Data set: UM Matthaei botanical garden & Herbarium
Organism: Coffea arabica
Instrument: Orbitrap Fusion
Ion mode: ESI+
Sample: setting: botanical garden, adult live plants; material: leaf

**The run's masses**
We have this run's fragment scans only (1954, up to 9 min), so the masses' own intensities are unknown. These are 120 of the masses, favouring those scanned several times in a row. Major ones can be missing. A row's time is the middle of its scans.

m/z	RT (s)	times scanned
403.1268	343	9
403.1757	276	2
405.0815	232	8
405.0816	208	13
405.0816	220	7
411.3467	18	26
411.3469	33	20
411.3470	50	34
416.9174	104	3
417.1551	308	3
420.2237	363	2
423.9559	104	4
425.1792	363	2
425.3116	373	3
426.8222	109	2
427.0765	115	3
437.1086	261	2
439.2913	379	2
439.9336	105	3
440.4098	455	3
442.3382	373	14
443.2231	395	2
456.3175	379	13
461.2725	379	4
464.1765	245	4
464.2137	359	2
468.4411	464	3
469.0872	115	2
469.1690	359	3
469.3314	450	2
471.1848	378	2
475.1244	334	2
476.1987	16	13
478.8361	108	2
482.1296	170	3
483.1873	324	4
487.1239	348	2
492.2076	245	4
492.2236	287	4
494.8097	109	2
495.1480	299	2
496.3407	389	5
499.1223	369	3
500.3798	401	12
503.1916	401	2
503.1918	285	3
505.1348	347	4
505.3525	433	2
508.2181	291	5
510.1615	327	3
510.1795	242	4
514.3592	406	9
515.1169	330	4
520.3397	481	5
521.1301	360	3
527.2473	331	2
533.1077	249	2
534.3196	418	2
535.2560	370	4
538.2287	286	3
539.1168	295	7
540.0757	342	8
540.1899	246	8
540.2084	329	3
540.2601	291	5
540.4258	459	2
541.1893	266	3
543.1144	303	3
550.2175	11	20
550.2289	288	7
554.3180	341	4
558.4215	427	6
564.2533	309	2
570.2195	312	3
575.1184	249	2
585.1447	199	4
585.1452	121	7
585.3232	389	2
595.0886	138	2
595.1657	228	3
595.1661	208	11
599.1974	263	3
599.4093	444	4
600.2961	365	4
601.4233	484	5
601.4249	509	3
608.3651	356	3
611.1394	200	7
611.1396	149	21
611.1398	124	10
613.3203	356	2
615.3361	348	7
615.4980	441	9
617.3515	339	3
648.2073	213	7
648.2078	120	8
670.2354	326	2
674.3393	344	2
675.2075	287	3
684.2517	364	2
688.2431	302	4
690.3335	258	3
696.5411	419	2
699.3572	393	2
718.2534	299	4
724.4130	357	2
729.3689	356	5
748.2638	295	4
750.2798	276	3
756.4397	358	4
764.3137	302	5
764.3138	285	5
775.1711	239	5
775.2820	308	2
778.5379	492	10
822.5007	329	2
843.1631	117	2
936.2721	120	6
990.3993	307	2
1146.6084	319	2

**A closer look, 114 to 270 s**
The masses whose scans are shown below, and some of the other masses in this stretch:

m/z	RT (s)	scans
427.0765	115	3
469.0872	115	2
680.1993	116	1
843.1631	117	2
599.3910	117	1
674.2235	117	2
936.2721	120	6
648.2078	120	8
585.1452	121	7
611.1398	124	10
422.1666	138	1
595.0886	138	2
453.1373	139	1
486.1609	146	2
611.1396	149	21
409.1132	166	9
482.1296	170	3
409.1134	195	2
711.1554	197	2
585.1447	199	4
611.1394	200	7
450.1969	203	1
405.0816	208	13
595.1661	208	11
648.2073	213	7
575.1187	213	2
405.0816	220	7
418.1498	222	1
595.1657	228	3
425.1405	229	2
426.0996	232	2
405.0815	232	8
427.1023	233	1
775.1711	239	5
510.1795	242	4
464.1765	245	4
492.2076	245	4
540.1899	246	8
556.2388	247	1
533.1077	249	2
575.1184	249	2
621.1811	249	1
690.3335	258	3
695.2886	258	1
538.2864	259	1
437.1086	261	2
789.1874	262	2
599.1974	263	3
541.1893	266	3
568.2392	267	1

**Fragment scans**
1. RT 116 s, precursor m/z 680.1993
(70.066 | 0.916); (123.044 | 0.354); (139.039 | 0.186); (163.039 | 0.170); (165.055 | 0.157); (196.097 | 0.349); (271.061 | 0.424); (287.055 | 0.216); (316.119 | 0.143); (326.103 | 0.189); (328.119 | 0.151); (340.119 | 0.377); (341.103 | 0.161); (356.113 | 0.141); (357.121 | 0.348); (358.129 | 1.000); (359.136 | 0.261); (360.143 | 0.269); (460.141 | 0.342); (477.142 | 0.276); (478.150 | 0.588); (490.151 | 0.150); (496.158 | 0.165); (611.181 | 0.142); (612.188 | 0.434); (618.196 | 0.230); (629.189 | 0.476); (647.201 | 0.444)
Low-mass fragments fit 139.039 C7H7O3+, 123.044 C7H7O2+.

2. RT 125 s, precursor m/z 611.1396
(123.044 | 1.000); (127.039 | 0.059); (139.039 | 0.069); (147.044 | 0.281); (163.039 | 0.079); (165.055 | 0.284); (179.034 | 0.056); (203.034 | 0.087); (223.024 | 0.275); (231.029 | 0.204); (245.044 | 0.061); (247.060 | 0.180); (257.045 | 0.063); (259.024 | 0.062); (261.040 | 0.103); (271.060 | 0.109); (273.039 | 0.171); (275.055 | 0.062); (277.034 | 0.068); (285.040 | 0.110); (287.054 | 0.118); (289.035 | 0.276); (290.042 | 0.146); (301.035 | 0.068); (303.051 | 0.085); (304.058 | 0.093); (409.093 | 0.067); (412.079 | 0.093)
Likely formula C30H26O14 ([M+H]+, ion C30H27O14+). (p = 0.81).
Annotated peaks:
  123.044 C7H7O2+
  127.039 C6H7O3+
  139.039 C7H7O3+
  147.044 C9H7O2+
  163.039 C9H7O3+
  165.055 C9H9O3+
  179.034 C9H7O4+
  203.034 C11H7O4+
  223.024 C10H7O6+
  231.029 C12H7O5+
  245.044 C13H9O5+
  247.060 C13H11O5+
  257.045 C14H9O5+
  259.024 C13H7O6+
  261.040 C13H9O6+
  271.060 C15H11O5+
  273.039 C14H9O6+
  275.055 C14H11O6+
  277.034 C13H9O7+
  285.040 C15H9O6+
  287.054 C15H11O6+
  289.035 C14H9O7+
  290.042 C14H10O7+•
  301.035 C15H9O7+
  303.051 C15H11O7+
  409.093 C22H17O8+

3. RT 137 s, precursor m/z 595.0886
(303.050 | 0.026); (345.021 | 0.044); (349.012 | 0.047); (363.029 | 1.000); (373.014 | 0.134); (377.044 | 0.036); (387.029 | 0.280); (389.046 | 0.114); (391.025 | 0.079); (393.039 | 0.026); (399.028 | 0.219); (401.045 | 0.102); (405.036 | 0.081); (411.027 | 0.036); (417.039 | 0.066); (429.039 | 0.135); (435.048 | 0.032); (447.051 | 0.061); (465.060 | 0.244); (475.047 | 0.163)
Tentative formulas, best first: C20H23N2O19+ 0.15.

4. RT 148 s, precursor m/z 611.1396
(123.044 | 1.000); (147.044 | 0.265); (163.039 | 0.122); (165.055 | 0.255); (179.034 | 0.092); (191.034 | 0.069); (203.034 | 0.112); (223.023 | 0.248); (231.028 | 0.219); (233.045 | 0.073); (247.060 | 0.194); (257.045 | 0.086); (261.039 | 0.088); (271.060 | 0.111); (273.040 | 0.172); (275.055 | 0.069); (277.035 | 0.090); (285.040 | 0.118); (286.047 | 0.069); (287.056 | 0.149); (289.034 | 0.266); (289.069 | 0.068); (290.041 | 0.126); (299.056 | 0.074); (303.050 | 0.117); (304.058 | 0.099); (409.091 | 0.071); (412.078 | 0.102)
Likely formula C30H26O14 ([M+H]+, ion C30H27O14+). (p = 0.80).
Annotated peaks:
  123.044 C7H7O2+
  147.044 C9H7O2+
  163.039 C9H7O3+
  165.055 C9H9O3+
  179.034 C9H7O4+
  191.034 C10H7O4+
  203.034 C11H7O4+
  223.023 C10H7O6+
  231.028 C12H7O5+
  233.045 C12H9O5+
  247.060 C13H11O5+
  257.045 C14H9O5+
  261.039 C13H9O6+
  271.060 C15H11O5+
  273.040 C14H9O6+
  275.055 C14H11O6+
  277.035 C13H9O7+
  285.040 C15H9O6+
  287.056 C15H11O6+
  289.034 C14H9O7+
  290.041 C14H10O7+•
  299.056 C16H11O6+
  303.050 C15H11O7+
  409.091 C22H17O8+
  412.078 C21H16O9+•

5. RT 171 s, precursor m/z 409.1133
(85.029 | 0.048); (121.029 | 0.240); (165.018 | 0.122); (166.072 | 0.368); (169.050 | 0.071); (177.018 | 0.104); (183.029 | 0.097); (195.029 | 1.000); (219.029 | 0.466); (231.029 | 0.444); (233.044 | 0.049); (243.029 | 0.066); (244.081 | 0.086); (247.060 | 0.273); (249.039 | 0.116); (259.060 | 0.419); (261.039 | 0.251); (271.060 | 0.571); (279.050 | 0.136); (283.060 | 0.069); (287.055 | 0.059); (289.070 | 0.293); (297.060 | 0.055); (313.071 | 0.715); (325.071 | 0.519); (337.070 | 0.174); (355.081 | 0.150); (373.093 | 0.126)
Level 2: 1,5-anhydro-1-[2,4,6-trihydroxy-3-(4-hydroxybenzoyl)phenyl]-d-glucitol | C19H20O10 | [M+H]+ | O=C(c1ccc(O)cc1)c1c(O)cc(O)c(C2OC(CO)C(O)C(O)C2O)c1O. (Organic oxygen compounds / Organooxygen compounds).
Annotated peaks:
  121.029 C7H5O2+ (piece *C(=O)c1ccc(O)cc1)
  165.018 C8H5O4+
  177.018 C9H5O4+
  183.029 C8H7O5+
  195.029 C9H7O5+
  219.029 C11H7O5+
  231.029 C12H7O5+
  243.029 C13H7O5+
  249.039 C12H9O6+
  259.060 C14H11O5+
  261.039 C13H9O6+
  271.060 C15H11O5+
  279.050 C13H11O7+
  289.070 C15H13O6+
  313.071 C17H13O6+
  325.071 C18H13O6+
  337.070 C19H13O6+

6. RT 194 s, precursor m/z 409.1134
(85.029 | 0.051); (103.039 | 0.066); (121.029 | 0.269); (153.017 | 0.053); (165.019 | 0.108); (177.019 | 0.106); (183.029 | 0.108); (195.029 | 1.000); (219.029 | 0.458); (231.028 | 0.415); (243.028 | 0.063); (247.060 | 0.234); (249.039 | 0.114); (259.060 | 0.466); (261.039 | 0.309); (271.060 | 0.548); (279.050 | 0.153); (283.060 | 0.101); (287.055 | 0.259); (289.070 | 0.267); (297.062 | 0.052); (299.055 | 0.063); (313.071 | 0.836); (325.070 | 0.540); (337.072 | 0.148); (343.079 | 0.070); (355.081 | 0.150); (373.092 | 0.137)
Putatively 1,5-anhydro-1-[2,4,6-trihydroxy-3-(4-hydroxybenzoyl)phenyl]-d-glucitol (C19H20O10, [M+H]+): O=C(c1ccc(O)cc1)c1c(O)cc(O)c(C2OC(CO)C(O)C(O)C2O)c1O. Belongs to Organic oxygen compounds > Organooxygen compounds.
Annotated peaks:
  85.029 C4H5O2+
  103.039 C4H7O3+
  121.029 C7H5O2+ (piece *C(=O)c1ccc(O)cc1)
  153.017 C7H5O4+
  165.019 C8H5O4+
  177.019 C9H5O4+
  183.029 C8H7O5+
  195.029 C9H7O5+
  219.029 C11H7O5+
  231.028 C12H7O5+
  243.028 C13H7O5+
  247.060 C13H11O5+ (piece *c1c(O)cc(O)c(C(=O)c2ccc(O)cc2)c1O)
  249.039 C12H9O6+
  259.060 C14H11O5+
  261.039 C13H9O6+
  271.060 C15H11O5+
  279.050 C13H11O7+
  283.060 C16H11O5+
  289.070 C15H13O6+
  297.062 C13H13O8+
  313.071 C17H13O6+
  325.070 C18H13O6+
  337.072 C19H13O6+
  355.081 C19H15O7+
  373.092 C19H17O8+

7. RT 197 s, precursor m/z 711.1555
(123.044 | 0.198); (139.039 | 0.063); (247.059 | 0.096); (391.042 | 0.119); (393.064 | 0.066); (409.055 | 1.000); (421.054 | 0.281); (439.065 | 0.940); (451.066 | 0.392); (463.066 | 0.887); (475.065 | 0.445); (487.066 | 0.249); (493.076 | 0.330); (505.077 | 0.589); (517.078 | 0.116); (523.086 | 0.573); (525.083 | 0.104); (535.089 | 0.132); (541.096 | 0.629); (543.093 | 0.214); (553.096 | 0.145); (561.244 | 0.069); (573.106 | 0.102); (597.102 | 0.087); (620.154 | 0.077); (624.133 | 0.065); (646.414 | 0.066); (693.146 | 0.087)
Likely formula C34H30O17 ([M+H]+, ion C34H31O17+). (p = 0.82).
Annotated peaks:
  123.044 C7H7O2+
  139.039 C7H7O3+
  247.059 C13H11O5+
  409.055 C21H13O9+
  421.054 C22H13O9+
  439.065 C22H15O10+
  451.066 C23H15O10+
  463.066 C24H15O10+
  475.065 C25H15O10+
  487.066 C26H15O10+
  493.076 C25H17O11+
  505.077 C26H17O11+
  517.078 C27H17O11+
  523.086 C26H19O12+
  535.089 C27H19O12+
  541.096 C26H21O13+
  543.093 C29H19O11+
  553.096 C27H21O13+
  597.102 C32H21O12+
  693.146 C34H29O16+

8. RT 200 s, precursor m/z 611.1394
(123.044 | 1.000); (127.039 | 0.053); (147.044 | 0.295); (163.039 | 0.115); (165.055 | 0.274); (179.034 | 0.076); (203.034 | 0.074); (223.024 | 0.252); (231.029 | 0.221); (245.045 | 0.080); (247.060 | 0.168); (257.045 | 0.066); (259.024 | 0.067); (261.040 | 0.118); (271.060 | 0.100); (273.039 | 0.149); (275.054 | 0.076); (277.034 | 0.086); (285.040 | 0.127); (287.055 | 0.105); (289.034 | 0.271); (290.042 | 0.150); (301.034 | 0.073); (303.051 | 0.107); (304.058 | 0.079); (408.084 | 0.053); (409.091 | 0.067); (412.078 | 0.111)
Likely formula C30H26O14 ([M+H]+, ion C30H27O14+). (p = 0.81).
Annotated peaks:
  123.044 C7H7O2+
  127.039 C6H7O3+
  147.044 C9H7O2+
  163.039 C9H7O3+
  165.055 C9H9O3+
  179.034 C9H7O4+
  203.034 C11H7O4+
  223.024 C10H7O6+
  231.029 C12H7O5+
  245.045 C13H9O5+
  247.060 C13H11O5+
  257.045 C14H9O5+
  259.024 C13H7O6+
  261.040 C13H9O6+
  271.060 C15H11O5+
  273.039 C14H9O6+
  275.054 C14H11O6+
  277.034 C13H9O7+
  285.040 C15H9O6+
  287.055 C15H11O6+
  289.034 C14H9O7+
  290.042 C14H10O7+•
  301.034 C15H9O7+
  303.051 C15H11O7+
  409.091 C22H17O8+
  412.078 C21H16O9+•

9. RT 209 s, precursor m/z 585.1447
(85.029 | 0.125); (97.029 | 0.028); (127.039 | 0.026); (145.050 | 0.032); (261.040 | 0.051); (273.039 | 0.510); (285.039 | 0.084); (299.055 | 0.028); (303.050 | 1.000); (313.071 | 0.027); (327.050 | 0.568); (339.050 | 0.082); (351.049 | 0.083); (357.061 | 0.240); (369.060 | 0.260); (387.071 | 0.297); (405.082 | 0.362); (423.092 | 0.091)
Likely formula C25H28O16 ([M+H]+, ion C25H29O16+). (p = 0.99). Class: Benzopyrans.
Annotated peaks:
  85.029 C4H5O2+
  261.040 C13H9O6+
  273.039 C14H9O6+
  285.039 C15H9O6+
  303.050 C15H11O7+
  327.050 C17H11O7+
  357.061 C18H13O8+
  387.071 C19H15O9+
  405.082 C19H17O10+
  423.092 C19H19O11+
Candidates for C25H28O16 [M+H]+, with the chance of each:
  Neomangiferin, O=c1c2cc(OC3OC(CO)C(O)C(O)C3O)c(O)cc2oc2cc(O)c(C3OC(CO)C(O)C(O)C3O)c(O)c12, p=0.14
  O=c1c2cc(O)c(OC3OC(CO)C(O)C(O)C3O)cc2oc2cc(O)c(C3OC(CO)C(O)C(O)C3O)c(O)c12, p=0.06
  something else, p=0.80

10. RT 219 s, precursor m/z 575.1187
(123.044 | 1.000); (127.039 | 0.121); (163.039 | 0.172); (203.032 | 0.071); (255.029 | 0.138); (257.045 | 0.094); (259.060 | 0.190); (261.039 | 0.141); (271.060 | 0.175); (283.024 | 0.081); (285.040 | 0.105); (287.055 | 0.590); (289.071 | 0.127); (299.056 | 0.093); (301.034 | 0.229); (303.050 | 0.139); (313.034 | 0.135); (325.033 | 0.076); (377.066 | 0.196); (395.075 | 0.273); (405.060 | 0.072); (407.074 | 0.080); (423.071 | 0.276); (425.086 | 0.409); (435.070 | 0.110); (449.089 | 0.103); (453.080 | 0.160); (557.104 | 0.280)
Tentatively O=C1Oc2cc(O)c3c(c2C12c1c(O)cc(O)cc1OC2c1ccc(O)c(O)c1)OC(c1ccc(O)c(O)c1)C(O)C3 or a related isomer (C30H22O12, [M+H]+). (p = 0.56).
Annotated peaks:
  123.044 C7H7O2+
  127.039 C6H7O3+
  163.039 C9H7O3+
  257.045 C14H9O5+
  259.060 C14H11O5+
  261.039 C13H9O6+
  271.060 C15H11O5+
  285.040 C15H9O6+
  287.055 C15H11O6+
  289.071 C15H13O6+
  299.056 C16H11O6+
  301.034 C15H9O7+
  303.050 C15H11O7+
  313.034 C16H9O7+
  325.033 C17H9O7+
  377.066 C21H13O7+
  395.075 C21H15O8+
  405.060 C22H13O8+
  423.071 C22H15O9+
  425.086 C22H17O9+
  435.070 C23H15O9+
  449.089 C24H17O9+
  453.080 C23H17O10+
Candidates for C30H22O12 [M+H]+, with the chance of each:
  O=C1Oc2cc(O)c3c(c2C12c1c(O)cc(O)cc1OC2c1ccc(O)c(O)c1)OC(c1ccc(O)c(O)c1)C(O)C3, p=0.36
  something else, p=0.64

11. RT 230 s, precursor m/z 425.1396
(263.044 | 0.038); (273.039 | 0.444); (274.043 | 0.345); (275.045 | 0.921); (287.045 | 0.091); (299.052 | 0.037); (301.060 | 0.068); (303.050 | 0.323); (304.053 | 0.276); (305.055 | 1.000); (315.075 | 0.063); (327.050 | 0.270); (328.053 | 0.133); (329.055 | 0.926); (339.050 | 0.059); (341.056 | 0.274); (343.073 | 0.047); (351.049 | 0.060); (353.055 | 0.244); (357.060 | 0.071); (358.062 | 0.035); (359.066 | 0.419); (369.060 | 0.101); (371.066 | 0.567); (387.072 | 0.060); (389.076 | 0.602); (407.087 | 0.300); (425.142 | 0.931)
Tentative composition C18H26NaO10+. A better scan would help confirm this. Some main peaks are unassigned, so the spectrum may be mixed.

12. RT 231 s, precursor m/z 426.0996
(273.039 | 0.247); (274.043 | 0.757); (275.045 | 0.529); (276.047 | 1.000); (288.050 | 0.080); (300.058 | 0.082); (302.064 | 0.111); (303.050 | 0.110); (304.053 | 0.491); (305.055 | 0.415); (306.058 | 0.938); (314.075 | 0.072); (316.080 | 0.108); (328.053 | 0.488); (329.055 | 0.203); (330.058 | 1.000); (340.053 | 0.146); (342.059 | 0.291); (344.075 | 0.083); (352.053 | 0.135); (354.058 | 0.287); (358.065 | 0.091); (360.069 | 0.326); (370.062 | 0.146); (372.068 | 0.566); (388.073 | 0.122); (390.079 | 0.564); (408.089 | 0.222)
Tentative formulas, best first: C14H24N3O8S2+ 0.61. If right, neutral C14H23N3O8S2, [M+H]+. Assuming C14H24N3O8S2+: assigned ions: 408.089 C14H22N3O7S2+, 390.079 C14H20N3O6S2+, 372.068 C14H18N3O5S2+, 370.062 C12H20NO8S2+, 360.069 C13H18N3O5S2+, 354.058 C14H16N3O4S2+, 352.053 C12H18NO7S2+, 342.059 C13H16N3O4S2+, 340.053 C11H18NO7S2+, 330.058 C12H16N3O4S2+, 328.053 C10H18NO7S2+, 316.080 C8H18N3O8S+, 306.058 C10H16N3O4S2+, 304.053 C8H18NO7S2+, 300.058 C9H18NO6S2+, 288.050 C6H14N3O8S+, 273.039 C6H13N2O8S+. Precursor loses H2O to 408.089, 2 H2O to 390.079, 3 H2O to 372.068.

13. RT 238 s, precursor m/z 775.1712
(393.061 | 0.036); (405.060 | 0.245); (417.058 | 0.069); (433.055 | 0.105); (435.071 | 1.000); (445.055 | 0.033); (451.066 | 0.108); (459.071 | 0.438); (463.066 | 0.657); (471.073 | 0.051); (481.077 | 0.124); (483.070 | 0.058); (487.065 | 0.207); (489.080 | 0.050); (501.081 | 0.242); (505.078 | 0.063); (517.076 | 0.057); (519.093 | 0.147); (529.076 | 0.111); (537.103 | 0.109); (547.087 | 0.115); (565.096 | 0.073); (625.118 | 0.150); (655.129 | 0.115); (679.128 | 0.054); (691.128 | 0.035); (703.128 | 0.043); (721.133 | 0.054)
Likely formula C35H34O20 ([M+H]+, ion C35H35O20+). (p = 0.88).
Annotated peaks:
  405.060 C22H13O8+
  433.055 C23H13O9+
  435.071 C23H15O9+
  451.066 C23H15O10+
  459.071 C25H15O9+
  463.066 C24H15O10+
  471.073 C26H15O9+
  481.077 C24H17O11+
  487.065 C26H15O10+
  489.080 C26H17O10+
  501.081 C27H17O10+
  505.078 C26H17O11+
  517.076 C27H17O11+
  519.093 C27H19O11+
  537.103 C27H21O12+
  547.087 C28H19O12+
  565.096 C28H21O13+
  625.118 C30H25O15+
  655.129 C31H27O16+
  679.128 C33H27O16+
  703.128 C35H27O16+

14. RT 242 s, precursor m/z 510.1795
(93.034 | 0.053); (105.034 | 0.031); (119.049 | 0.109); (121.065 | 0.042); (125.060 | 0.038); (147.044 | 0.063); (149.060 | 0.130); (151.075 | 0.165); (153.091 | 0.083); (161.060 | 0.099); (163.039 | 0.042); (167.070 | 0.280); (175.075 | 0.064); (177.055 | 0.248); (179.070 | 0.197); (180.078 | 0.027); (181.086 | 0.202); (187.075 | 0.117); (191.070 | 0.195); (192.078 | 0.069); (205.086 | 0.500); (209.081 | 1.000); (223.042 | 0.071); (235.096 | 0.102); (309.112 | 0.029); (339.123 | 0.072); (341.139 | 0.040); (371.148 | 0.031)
Tentative composition C24H32NO9S+. (p = 0.79).
Annotated peaks:
  93.034 C6H5O+
  119.049 C8H7O+
  121.065 C8H9O+
  147.044 C9H7O2+
  149.060 C9H9O2+
  151.075 C9H11O2+
  153.091 C9H13O2+
  161.060 C10H9O2+
  163.039 C9H7O3+
  167.070 C9H11O3+
  175.075 C11H11O2+
  177.055 C10H9O3+
  179.070 C10H11O3+
  181.086 C10H13O3+
  187.075 C12H11O2+
  191.070 C11H11O3+
  205.086 C12H13O3+
  209.081 C11H13O4+
  223.042 C11H11O3S+
  235.096 C13H15O4+
  339.123 C20H19O5+
  341.139 C20H21O5+

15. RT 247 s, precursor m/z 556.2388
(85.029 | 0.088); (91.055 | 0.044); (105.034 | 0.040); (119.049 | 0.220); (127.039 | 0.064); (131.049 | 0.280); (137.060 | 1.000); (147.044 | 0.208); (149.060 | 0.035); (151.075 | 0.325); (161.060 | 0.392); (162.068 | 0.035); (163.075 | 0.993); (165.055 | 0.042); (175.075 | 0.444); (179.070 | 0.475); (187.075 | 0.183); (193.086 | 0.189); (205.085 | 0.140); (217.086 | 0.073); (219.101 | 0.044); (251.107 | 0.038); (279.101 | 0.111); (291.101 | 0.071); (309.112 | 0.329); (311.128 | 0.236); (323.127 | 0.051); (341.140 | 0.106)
Tentatively COc1cc(C(OC2OC(CO)C(O)C(O)C2O)C(CO)Oc2ccc(C=CCO)cc2OC)ccc1O or a related isomer (C26H34O12, [M+NH4]+). (p = 0.53).
Annotated peaks:
  85.029 C4H5O2+
  91.055 C7H7+
  119.049 C8H7O+
  127.039 C6H7O3+
  131.049 C9H7O+
  137.060 C8H9O2+
  147.044 C9H7O2+
  151.075 C9H11O2+
  161.060 C10H9O2+
  163.075 C10H11O2+
  165.055 C9H9O3+
  175.075 C11H11O2+
  179.070 C10H11O3+
  187.075 C12H11O2+
  193.086 C11H13O3+
  205.085 C12H13O3+
  217.086 C13H13O3+
  219.101 C13H15O3+
  279.101 C18H15O3+
  291.101 C19H15O3+

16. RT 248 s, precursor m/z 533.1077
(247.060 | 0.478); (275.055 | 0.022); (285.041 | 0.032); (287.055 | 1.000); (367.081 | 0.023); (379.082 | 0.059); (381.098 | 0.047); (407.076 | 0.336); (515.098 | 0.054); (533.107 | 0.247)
Likely formula C28H20O11 ([M+H]+, ion C28H21O11+). (p = 0.78).
Annotated peaks:
  247.060 C13H11O5+
  287.055 C15H11O6+
  379.082 C21H15O7+
  381.098 C21H17O7+
  407.076 C22H15O8+
  515.098 C28H19O10+
  533.107 C28H21O11+ precursor

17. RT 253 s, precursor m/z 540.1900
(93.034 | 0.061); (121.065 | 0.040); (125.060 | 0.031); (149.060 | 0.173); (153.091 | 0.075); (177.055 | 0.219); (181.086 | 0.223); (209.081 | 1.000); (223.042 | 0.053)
Tentative formulas, best first: C19H35NNaO15+ 0.52; C25H34NO10S+ 0.39. If right, neutral C19H35NO15, [M+Na]+. Assuming C19H35NNaO15+: assigned ions: 223.042 C5H12NaO8+, 209.081 C11H13O4+, 181.086 C10H13O3+, 177.055 C10H9O3+, 153.091 C9H13O2+, 149.060 C9H9O2+, 93.034 C6H5O+.

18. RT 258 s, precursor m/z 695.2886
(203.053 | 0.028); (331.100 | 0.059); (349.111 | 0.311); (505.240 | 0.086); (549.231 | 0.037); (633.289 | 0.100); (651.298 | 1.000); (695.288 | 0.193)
Tentative composition C32H48NaO15+. A better scan would help confirm this. (p = 0.78).
Annotated peaks:
  331.100 C12H20NaO9+
  349.111 C12H22NaO10+
  505.240 C25H38NaO9+
  633.289 C31H46NaO12+
  651.298 C31H48NaO13+
  695.288 C32H48NaO15+ precursor

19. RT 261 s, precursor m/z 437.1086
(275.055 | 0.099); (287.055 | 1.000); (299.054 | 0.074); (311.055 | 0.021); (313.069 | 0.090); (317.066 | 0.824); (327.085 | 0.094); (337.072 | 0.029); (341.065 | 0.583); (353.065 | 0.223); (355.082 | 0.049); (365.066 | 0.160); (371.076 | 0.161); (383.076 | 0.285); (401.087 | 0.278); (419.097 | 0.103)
Likely formula C20H20O11 ([M+H]+, ion C20H21O11+). (p = 1.00). Class: Benzopyrans.
Annotated peaks:
  275.055 C14H11O6+
  287.055 C15H11O6+
  299.054 C16H11O6+
  317.066 C16H13O7+
  327.085 C18H15O6+
  341.065 C18H13O7+
  353.065 C19H13O7+
  355.082 C19H15O7+
  365.066 C20H13O7+
  371.076 C19H15O8+
  383.076 C20H15O8+
  401.087 C20H17O9+
  419.097 C20H19O10+
Candidates for C20H20O11 [M+H]+, with the chance of each:
  Irisxanthone, COc1c(O)ccc2c(=O)c3c(O)c(C4OC(CO)C(O)C(O)C4O)c(O)cc3oc12, p=0.20
  7-O-Methylmangiferin, COc1cc2c(=O)c3c(O)c(C4OC(CO)C(O)C(O)C4O)c(O)cc3oc2cc1O, p=0.09
  Homomangiferin, COc1cc2oc3cc(O)c(O)cc3c(=O)c2c(O)c1C1OC(CO)C(O)C(O)C1O, p=0.04
  something else, p=0.67

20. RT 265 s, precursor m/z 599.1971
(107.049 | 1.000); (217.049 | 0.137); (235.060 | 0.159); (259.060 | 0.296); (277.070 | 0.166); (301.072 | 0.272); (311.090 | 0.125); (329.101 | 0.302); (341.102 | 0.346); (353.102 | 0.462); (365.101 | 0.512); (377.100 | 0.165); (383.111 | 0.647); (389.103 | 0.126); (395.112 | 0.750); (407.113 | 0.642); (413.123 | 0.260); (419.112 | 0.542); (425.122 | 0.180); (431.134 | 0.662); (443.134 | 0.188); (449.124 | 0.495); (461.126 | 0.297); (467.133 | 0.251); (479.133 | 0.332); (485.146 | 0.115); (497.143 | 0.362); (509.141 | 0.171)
Likely Phloretin + C-Hex, C-Hex, O=C(CCc1ccc(O)cc1)c1c(O)c(C2OC(CO)C(O)C(O)C2O)c(O)c(C2OC(CO)C(O)C(O)C2O)c1O (C27H34O15, [M+H]+). (p = 0.75). Class: Linear 1,3-diarylpropanoids.
Annotated peaks:
  107.049 C7H7O+ hydroxybenzyl
  217.049 C12H9O4+
  235.060 C12H11O5+
  259.060 C14H11O5+
  277.070 C14H13O6+
  311.090 C18H15O5+
  329.101 C18H17O6+
  341.102 C19H17O6+
  419.112 C24H19O7+
  431.134 C22H23O9+
  449.124 C25H21O8+
  467.133 C25H23O9+
  479.133 C26H23O9+
  485.146 C25H25O10+
  497.143 C26H25O10+
Candidates for C27H34O15 [M+H]+, with the chance of each:
  Phloretin + C-Hex, C-Hex, O=C(CCc1ccc(O)cc1)c1c(O)c(C2OC(CO)C(O)C(O)C2O)c(O)c(C2OC(CO)C(O)C(O)C2O)c1O, p=0.75
  O=C(CCc1cc(C2OC(CO)C(O)C(O)C2O)c(O)c(C2OC(CO)C(O)C(O)C2O)c1)c1c(O)cc(O)cc1O, p=0.04
  something else, p=0.21

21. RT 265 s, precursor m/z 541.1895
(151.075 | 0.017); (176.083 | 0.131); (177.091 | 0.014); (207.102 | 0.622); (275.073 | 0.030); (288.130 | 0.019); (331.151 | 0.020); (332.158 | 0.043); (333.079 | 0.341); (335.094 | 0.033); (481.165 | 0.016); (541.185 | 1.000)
Tentative formulas, best first: C20H33N2O15+ 0.16.

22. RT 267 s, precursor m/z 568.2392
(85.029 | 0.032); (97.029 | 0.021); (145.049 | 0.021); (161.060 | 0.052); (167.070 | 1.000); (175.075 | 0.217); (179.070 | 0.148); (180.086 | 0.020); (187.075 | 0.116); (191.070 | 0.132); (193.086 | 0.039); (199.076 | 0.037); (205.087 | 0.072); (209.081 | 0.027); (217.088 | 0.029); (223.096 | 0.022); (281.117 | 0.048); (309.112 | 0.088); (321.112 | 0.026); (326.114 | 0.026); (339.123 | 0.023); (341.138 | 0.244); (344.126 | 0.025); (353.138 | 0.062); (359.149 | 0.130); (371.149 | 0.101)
Tentatively Scorzonoside, COc1cc(C2Oc3c(OC)cc(C=CCO)cc3C2CO)cc(OC)c1OC1OC(CO)C(O)C(O)C1O or a related isomer (C27H34O12, [M+NH4]+). (p = 0.52). Class: 2-arylbenzofuran flavonoids.
Annotated peaks:
  161.060 C10H9O2+
  167.070 C9H11O3+
  175.075 C11H11O2+
  179.070 C10H11O3+
  187.075 C12H11O2+
  191.070 C11H11O3+
  205.087 C12H13O3+
  281.117 C18H17O3+
  309.112 C19H17O4+
  341.138 C20H21O5+
  359.149 C20H23O6+
  371.149 C21H23O6+
Candidates for C27H34O12 [M+NH4]+, with the chance of each:
  Scorzonoside, COc1cc(C2Oc3c(OC)cc(C=CCO)cc3C2CO)cc(OC)c1OC1OC(CO)C(O)C(O)C1O, p=0.13
  COc1cc(C2Oc3c(OC)cc(C=CCO)cc3C2COC2OC(CO)C(O)C(O)C2O)cc(OC)c1O, p=0.04
  something else, p=0.83

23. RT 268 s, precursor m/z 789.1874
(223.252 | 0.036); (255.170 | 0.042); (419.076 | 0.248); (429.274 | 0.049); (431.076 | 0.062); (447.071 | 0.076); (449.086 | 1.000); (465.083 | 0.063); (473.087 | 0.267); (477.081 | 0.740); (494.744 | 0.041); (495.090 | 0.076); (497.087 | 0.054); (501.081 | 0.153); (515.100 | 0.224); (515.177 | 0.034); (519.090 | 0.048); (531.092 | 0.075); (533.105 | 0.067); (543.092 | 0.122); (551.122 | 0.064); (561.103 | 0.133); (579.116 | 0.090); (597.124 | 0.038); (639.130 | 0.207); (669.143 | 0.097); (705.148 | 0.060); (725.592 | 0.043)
Likely formula C36H36O20 ([M+H]+, ion C36H37O20+). A better scan would help confirm this. (p = 0.73).
Annotated peaks:
  419.076 C23H15O8+
  431.076 C24H15O8+
  447.071 C24H15O9+
  449.086 C24H17O9+
  465.083 C24H17O10+
  473.087 C26H17O9+
  477.081 C25H17O10+
  501.081 C27H17O10+
  531.092 C28H19O11+
  561.103 C29H21O12+
  579.116 C29H23O13+
  669.143 C32H29O16+
  705.148 C35H29O16+

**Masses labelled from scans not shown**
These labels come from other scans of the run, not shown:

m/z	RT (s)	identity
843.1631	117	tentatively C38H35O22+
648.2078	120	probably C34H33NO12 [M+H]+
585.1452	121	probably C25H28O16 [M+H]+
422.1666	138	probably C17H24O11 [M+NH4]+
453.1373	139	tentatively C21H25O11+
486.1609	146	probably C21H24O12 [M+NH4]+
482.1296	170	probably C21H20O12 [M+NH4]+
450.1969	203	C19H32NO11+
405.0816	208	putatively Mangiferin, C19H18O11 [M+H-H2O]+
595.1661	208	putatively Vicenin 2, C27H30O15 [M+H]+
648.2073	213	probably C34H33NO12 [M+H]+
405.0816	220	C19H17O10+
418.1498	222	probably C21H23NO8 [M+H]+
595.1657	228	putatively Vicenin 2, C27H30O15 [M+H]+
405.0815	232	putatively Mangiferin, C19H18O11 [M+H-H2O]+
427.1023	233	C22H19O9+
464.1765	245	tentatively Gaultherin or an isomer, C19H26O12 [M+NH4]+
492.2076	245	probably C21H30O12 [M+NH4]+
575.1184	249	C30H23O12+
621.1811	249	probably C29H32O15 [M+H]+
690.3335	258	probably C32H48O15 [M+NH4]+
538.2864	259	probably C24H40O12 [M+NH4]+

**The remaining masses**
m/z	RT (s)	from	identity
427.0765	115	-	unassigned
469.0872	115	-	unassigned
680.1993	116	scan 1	unassigned
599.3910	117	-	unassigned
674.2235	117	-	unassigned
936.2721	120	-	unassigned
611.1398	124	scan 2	probably C30H26O14 [M+H]+
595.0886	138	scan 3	unassigned
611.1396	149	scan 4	probably C30H26O14 [M+H]+
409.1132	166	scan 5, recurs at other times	putatively 1,5-anhydro-1-[2,4,6-trihydroxy-3-(4-hydroxybenzoyl)phenyl]-d-glucitol, C19H20O10 [M+H]+ (perhaps background, or a peak's tail)
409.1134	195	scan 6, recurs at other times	putatively 1,5-anhydro-1-[2,4,6-trihydroxy-3-(4-hydroxybenzoyl)phenyl]-d-glucitol, C19H20O10 [M+H]+ (perhaps background, or a peak's tail)
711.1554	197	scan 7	probably C34H30O17 [M+H]+
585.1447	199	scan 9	probably C25H28O16 [M+H]+
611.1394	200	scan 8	probably C30H26O14 [M+H]+
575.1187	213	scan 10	tentatively O=C1Oc2cc(O)c3c(c2C12c1c(O)cc(O)cc1OC2c1ccc(O)c(O)c1)OC(c1ccc(O)c(O)c1)C(O)C3 or an isomer, C30H22O12 [M+H]+
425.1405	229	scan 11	tentatively C18H26NaO10+ (the spectrum may be mixed)
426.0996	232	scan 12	unassigned
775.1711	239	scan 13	probably C35H34O20 [M+H]+
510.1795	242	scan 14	tentatively C24H32NO9S+
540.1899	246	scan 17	unassigned
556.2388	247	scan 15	tentatively COc1cc(C(OC2OC(CO)C(O)C(O)C2O)C(CO)Oc2ccc(C=CCO)cc2OC)ccc1O or an isomer, C26H34O12 [M+NH4]+
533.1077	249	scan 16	probably C28H20O11 [M+H]+
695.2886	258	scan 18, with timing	probably [M+Na]+ of the molecule that gives 690.3335 (C32H48O15)
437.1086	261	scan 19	probably C20H20O11 [M+H]+
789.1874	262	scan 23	probably C36H36O20 [M+H]+
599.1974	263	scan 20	likely Phloretin + C-Hex, C-Hex, C27H34O15 [M+H]+
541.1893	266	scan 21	unassigned
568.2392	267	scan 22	tentatively Scorzonoside or an isomer, C27H34O12 [M+NH4]+

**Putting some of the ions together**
- At 258 s, 2 masses probably come from one molecule, C32H48O15: 690.3335 [M+NH4]+ and 695.2886 [M+Na]+.